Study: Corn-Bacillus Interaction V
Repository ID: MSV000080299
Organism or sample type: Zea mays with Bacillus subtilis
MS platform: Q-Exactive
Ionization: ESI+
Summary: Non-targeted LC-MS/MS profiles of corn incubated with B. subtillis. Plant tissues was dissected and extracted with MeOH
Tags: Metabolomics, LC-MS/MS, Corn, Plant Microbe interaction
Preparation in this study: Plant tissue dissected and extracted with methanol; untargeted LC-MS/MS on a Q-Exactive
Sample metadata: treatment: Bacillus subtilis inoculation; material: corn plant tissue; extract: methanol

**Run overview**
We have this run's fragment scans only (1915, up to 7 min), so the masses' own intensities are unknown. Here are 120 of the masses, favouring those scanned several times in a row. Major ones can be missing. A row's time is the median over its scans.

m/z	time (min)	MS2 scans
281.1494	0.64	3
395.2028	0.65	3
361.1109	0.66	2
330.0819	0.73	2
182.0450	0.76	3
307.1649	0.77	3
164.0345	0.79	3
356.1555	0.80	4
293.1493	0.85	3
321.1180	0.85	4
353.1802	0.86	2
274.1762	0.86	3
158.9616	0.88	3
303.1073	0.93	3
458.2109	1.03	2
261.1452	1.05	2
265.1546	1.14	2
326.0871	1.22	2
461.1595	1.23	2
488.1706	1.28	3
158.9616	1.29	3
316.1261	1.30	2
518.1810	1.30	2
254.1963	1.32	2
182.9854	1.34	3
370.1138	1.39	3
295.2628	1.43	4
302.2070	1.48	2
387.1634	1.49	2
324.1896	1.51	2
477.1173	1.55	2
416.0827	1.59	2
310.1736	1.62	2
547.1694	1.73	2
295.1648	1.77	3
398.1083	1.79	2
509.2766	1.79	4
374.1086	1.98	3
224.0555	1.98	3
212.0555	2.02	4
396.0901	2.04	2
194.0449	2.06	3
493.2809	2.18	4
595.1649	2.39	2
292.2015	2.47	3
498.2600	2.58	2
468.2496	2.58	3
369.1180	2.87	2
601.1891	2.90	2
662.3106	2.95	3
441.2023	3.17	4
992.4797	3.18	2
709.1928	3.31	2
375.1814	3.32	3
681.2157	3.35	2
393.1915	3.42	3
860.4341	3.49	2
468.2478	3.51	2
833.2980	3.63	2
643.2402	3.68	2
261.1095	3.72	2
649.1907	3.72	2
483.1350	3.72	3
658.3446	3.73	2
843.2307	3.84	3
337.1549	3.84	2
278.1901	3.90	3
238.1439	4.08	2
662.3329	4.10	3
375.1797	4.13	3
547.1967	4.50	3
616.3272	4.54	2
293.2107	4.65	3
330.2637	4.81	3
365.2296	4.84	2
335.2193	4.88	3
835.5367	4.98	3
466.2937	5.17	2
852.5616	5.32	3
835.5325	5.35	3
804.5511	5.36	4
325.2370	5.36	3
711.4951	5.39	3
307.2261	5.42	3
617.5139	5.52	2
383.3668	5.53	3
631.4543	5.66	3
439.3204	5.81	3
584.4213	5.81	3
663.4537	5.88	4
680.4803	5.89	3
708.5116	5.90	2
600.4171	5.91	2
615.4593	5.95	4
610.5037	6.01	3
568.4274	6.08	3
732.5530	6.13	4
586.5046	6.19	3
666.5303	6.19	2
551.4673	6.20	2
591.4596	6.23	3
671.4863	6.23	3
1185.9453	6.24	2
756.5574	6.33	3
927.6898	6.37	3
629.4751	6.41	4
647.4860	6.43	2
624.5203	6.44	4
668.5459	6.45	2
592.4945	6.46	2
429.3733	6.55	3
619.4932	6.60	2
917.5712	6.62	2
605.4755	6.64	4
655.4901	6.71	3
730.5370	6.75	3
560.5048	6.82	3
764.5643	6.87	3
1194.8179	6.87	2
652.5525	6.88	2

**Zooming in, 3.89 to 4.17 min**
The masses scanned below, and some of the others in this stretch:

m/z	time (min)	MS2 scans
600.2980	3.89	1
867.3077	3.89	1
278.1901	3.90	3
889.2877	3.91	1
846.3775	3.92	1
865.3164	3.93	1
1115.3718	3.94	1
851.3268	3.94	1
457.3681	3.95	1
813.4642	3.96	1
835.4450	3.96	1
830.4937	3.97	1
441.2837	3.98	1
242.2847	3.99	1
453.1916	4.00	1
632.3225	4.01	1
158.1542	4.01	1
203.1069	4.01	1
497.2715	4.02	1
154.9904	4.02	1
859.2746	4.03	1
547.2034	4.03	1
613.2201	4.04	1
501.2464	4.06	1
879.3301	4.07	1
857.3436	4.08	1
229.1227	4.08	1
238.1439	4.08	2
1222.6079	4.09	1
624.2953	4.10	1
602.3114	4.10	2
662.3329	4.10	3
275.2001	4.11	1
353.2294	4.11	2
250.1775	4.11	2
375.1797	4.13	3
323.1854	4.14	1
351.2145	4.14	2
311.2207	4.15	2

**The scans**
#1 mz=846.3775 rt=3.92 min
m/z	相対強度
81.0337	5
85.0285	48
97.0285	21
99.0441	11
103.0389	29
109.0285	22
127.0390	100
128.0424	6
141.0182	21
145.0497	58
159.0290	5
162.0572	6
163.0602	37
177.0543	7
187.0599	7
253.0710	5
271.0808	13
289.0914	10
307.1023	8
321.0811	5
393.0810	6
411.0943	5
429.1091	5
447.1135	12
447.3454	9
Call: Ion formula probably C39H60NO19+.
Fragment ions:
81.0337 C5H5O+
85.0285 C4H5O2+
97.0285 C5H5O2+
99.0441 C5H7O2+
103.0389 C4H7O3+
109.0285 C6H5O2+
127.0390 C6H7O3+
141.0182 C6H5O4+
145.0497 C6H9O4+
159.0290 C6H7O5+
163.0602 C6H11O5+
177.0543 C10H9O3+
187.0599 C8H11O5+
253.0710 C12H13O6+
271.0808 C12H15O7+
289.0914 C12H17O8+
307.1023 C12H19O9+
321.0811 C12H17O10+
393.0810 C18H17O10+
411.0943 C18H19O11+
429.1091 C11H25O17+
447.1135 C18H23O13+
447.3454 C28H47O4+

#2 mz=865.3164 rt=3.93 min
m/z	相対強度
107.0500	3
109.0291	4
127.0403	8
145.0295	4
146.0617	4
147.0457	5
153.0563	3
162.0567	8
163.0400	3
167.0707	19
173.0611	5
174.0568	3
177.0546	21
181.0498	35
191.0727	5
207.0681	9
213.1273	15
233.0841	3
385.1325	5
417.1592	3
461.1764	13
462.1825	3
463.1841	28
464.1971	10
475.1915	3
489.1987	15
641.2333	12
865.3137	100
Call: Fragments with one fitting formula: 109.0291 C6H5O2+, 107.0500 C7H7O+.

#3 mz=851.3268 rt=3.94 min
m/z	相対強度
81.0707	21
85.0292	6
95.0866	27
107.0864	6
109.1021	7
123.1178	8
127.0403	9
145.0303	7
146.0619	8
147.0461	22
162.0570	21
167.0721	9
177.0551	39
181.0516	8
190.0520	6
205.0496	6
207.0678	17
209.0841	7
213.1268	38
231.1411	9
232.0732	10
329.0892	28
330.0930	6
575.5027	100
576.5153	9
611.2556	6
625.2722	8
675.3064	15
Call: Fragments with one fitting formula: 123.1178 C9H15+, 109.1021 C8H13+, 107.0864 C8H11+, 95.0866 C7H11+, 85.0292 C4H5O2+, 81.0707 C6H9+.

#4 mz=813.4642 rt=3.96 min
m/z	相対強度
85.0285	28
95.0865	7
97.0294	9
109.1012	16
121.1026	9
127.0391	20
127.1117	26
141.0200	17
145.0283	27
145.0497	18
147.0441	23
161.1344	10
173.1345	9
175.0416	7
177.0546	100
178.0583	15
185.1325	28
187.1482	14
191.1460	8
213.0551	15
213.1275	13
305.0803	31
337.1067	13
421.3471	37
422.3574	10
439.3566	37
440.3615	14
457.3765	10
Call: Likely formula C42H68O15 ([M+H]+, ion C42H69O15+). Class: Steroids and steroid derivatives.
Fragment ions:
85.0285 C4H5O2+
95.0865 C7H11+
97.0294 C5H5O2+
109.1012 C8H13+
127.0391 C6H7O3+
127.1117 C8H15O+
145.0283 C9H5O2+
145.0497 C6H9O4+
147.0441 C9H7O2+
177.0546 C10H9O3+
185.1325 C14H17+
187.1482 C14H19+
213.0551 C13H9O3+
213.1275 C15H17O+
305.0803 C19H13O4+
337.1067 C20H17O5+
421.3471 C30H45O+
439.3566 C30H47O2+

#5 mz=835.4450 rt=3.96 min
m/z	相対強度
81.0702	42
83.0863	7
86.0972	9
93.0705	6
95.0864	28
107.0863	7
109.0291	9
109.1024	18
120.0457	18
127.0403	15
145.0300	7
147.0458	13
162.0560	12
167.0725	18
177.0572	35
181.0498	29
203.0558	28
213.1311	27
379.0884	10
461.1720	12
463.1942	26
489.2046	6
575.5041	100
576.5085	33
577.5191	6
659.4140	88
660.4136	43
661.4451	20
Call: Comes out with scan 4, and together they fit one molecule, C42H68O15, as [M+H]+ there and [M+Na]+ here. So this ion is probably C42H68NaO15+.

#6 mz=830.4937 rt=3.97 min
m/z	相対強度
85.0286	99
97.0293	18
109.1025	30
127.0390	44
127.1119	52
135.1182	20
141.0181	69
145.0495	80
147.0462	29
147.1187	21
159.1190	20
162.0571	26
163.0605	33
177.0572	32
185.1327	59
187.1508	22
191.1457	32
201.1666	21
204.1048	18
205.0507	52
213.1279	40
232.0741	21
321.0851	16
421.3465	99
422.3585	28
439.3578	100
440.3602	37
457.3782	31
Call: Elutes with scan 4, and together they fit one molecule, C42H68O15, as [M+H]+ there and [M+NH4]+ here. So this ion is probably C42H72NO15+.
Fragment ions:
85.0286 C4H5O2+
97.0293 C5H5O2+
127.0390 C6H7O3+
127.1119 C8H15O+
141.0181 C6H5O4+
145.0495 C6H9O4+
163.0605 C6H11O5+
177.0572 C13H7N+•
185.1327 C14H17+
205.0507 C11H9O4+
213.1279 C15H17O+
232.0741 C13H12O4+•
321.0851 C15H15NO7+•
421.3465 C30H45O+
439.3578 C30H47O2+

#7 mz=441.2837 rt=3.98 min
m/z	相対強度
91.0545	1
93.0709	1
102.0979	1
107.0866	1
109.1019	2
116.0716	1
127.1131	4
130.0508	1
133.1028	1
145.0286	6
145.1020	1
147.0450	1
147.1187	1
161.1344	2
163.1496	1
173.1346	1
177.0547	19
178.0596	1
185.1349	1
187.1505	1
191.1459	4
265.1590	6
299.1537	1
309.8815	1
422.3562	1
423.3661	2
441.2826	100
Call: Fragments with one fitting formula: 145.1020 C11H13+, 116.0716 C5H10NO2+, 109.1019 C8H13+, 107.0866 C8H11+, 91.0545 C7H7+.

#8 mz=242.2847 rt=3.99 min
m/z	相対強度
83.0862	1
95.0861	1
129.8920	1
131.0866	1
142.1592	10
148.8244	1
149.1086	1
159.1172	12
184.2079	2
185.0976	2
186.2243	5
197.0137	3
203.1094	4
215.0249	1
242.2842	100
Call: Composition C16H36N+; not identified further.

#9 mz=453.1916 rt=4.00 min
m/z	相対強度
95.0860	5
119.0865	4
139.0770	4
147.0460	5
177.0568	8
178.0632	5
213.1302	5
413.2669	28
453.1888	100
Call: Fragments with one fitting formula: 119.0865 C9H11+, 95.0860 C7H11+.

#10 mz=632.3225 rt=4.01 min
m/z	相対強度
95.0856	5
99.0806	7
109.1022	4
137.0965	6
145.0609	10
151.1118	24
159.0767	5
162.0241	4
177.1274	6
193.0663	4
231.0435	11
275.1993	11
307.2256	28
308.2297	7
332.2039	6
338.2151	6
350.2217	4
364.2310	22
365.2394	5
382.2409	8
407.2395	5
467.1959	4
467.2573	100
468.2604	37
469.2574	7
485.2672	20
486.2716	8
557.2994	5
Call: Ion formula probably C29H50N3O10S+. A better scan would help confirm this.
Fragment ions:
95.0856 C7H11+
99.0806 C6H11O+
109.1022 C8H13+
137.0965 C9H13O+
145.0609 C5H9N2O3+
151.1118 C10H15O+
159.0767 C6H11N2O3+
177.1274 C12H17O+
332.2039 C20H30NOS+
382.2409 C21H36NO3S+
467.1959 C20H35O10S+

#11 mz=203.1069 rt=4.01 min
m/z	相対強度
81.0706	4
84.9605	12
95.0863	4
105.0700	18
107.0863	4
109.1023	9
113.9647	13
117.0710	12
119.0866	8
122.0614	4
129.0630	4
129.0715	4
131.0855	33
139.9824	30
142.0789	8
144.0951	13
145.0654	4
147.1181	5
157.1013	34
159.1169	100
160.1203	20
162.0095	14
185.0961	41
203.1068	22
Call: Composition C13H15O2+; not identified further.
Fragment ions:
81.0706 C6H9+
95.0863 C7H11+
105.0700 C8H9+ (loss of C5H6O2)
107.0863 C8H11+ (loss of C5H4O2)
117.0710 C9H9+ (loss of C4H6O2)
119.0866 C9H11+ (loss of C4H4O2)
131.0855 C10H11+ (loss of C3H4O2)
145.0654 C10H9O+ (loss of C3H6O)
157.1013 C12H13+ (loss of CH2O2)
159.1169 C12H15+ (loss of CO2)
185.0961 C13H13O+ (loss of H2O)
203.1068 C13H15O2+ (precursor)

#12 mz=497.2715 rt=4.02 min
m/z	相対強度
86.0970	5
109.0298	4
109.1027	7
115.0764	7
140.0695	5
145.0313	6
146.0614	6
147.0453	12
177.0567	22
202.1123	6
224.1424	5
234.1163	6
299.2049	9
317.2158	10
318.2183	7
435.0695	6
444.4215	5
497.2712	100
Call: Fragments with one fitting formula: 115.0764 C6H11O2+, 86.0970 C5H12N+. Commonly read as 86.0970 (leucine or isoleucine immonium), though other structures fit.

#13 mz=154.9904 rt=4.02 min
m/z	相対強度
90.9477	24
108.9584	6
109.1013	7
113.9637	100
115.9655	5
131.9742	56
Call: Likely inorganic or metal-containing ion.

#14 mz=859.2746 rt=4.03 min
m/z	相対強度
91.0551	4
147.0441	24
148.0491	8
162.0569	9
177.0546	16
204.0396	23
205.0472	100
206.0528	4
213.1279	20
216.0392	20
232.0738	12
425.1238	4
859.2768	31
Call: Ion formula probably C43H48NaO17+.
Fragment ions:
91.0551 C7H7+
147.0441 C9H7O2+
177.0546 C10H9O3+
204.0396 C9H9NaO4+•
205.0472 C9H10NaO4+
213.1279 C15H17O+
216.0392 C10H9NaO4+•
232.0738 C13H12O4+•
859.2768 C43H48NaO17+ (precursor)

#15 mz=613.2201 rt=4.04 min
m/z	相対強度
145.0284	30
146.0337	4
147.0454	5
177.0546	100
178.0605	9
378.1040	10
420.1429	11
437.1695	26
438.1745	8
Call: Ion formula probably C34H33N2O9+.
Fragment ions:
145.0284 C9H5O2+
177.0546 C10H9O3+
378.1040 C17H18N2O8+•
420.1429 C24H22NO6+
437.1695 C24H25N2O6+

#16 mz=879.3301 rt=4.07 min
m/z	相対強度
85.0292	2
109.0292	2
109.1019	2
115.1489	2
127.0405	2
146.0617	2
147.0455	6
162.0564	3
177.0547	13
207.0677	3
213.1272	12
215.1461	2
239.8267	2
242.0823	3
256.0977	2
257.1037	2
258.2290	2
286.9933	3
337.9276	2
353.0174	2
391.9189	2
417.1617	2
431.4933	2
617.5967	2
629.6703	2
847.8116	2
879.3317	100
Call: Fragments with one fitting formula: 115.1489 C8H19+, 109.1019 C8H13+, 109.0292 C6H5O2+, 85.0292 C4H5O2+.

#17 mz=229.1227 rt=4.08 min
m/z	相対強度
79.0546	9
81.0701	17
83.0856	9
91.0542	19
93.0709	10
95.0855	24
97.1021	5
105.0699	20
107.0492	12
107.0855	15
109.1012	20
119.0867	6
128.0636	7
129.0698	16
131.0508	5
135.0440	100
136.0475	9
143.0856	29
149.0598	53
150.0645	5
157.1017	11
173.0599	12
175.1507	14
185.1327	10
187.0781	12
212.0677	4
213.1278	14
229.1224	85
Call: Composition C15H17O2+; not identified further.
Fragment ions:
79.0546 C6H7+
81.0701 C6H9+
83.0856 C6H11+
91.0542 C7H7+
93.0709 C7H9+
95.0855 C7H11+
97.1021 C7H13+
105.0699 C8H9+
107.0492 C7H7O+
107.0855 C8H11+
109.1012 C8H13+
129.0698 C10H9+
135.0440 C8H7O2+ (loss of C7H10)
143.0856 C11H11+ (loss of C4H6O2)
149.0598 C9H9O2+ (loss of C6H8)
157.1017 C12H13+ (loss of C3H4O2)
173.0599 C11H9O2+ (loss of C4H8)
185.1327 C14H17+ (loss of CO2)
229.1224 C15H17O2+ (precursor)

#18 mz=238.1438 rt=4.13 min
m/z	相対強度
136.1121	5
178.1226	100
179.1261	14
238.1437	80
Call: Likely formula C13H19NO3 ([M+H]+, ion C13H20NO3+).
Fragment ions:
136.1121 C9H14N+
178.1226 C11H16NO+ (loss of C2H4O2)
238.1437 C13H20NO3+ (precursor)

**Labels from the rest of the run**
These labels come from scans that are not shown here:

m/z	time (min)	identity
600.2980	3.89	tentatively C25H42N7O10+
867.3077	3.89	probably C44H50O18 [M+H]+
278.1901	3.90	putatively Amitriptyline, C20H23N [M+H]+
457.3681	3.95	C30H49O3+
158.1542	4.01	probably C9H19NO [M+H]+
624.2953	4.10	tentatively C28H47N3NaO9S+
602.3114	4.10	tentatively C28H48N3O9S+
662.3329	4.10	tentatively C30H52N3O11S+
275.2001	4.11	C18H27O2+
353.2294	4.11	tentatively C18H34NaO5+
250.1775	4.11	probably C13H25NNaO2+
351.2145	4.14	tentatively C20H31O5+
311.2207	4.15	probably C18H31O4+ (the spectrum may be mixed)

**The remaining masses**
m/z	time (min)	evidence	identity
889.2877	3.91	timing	probably [M+Na]+ of the molecule that gives 867.3077 (C44H50O18)
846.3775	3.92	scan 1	tentatively C39H60NO19+
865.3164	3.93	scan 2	not assigned
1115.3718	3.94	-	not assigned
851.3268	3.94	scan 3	not assigned
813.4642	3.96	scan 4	probably C42H68O15 [M+H]+
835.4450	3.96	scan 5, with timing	probably [M+Na]+ of the molecule that gives 813.4642 (C42H68O15)
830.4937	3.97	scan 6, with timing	probably [M+NH4]+ of the molecule that gives 813.4642 (C42H68O15)
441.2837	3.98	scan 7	not assigned
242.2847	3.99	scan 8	probably C16H36N+
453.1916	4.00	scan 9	not assigned
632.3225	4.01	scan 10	tentatively C29H50N3O10S+
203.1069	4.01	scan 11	C13H15O2+
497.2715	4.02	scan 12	not assigned
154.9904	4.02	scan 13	probably an inorganic or metal-containing ion
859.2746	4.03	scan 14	tentatively C43H48NaO17+
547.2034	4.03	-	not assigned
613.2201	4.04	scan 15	tentatively C34H33N2O9+
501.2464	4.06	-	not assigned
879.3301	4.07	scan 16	not assigned
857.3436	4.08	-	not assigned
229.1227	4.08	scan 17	C15H17O2+
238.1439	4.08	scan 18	probably C13H19NO3 [M+H]+
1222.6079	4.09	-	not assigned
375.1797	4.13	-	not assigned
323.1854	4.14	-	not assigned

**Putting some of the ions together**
- At 3.89 min, 2 masses probably come from one molecule, C44H50O18: 867.3077 [M+H]+ and 889.2877 [M+Na]+.
- At 3.96 min, 3 masses probably come from one molecule, C42H68O15: 813.4642 [M+H]+, 835.4450 [M+Na]+ and 830.4937 [M+NH4]+.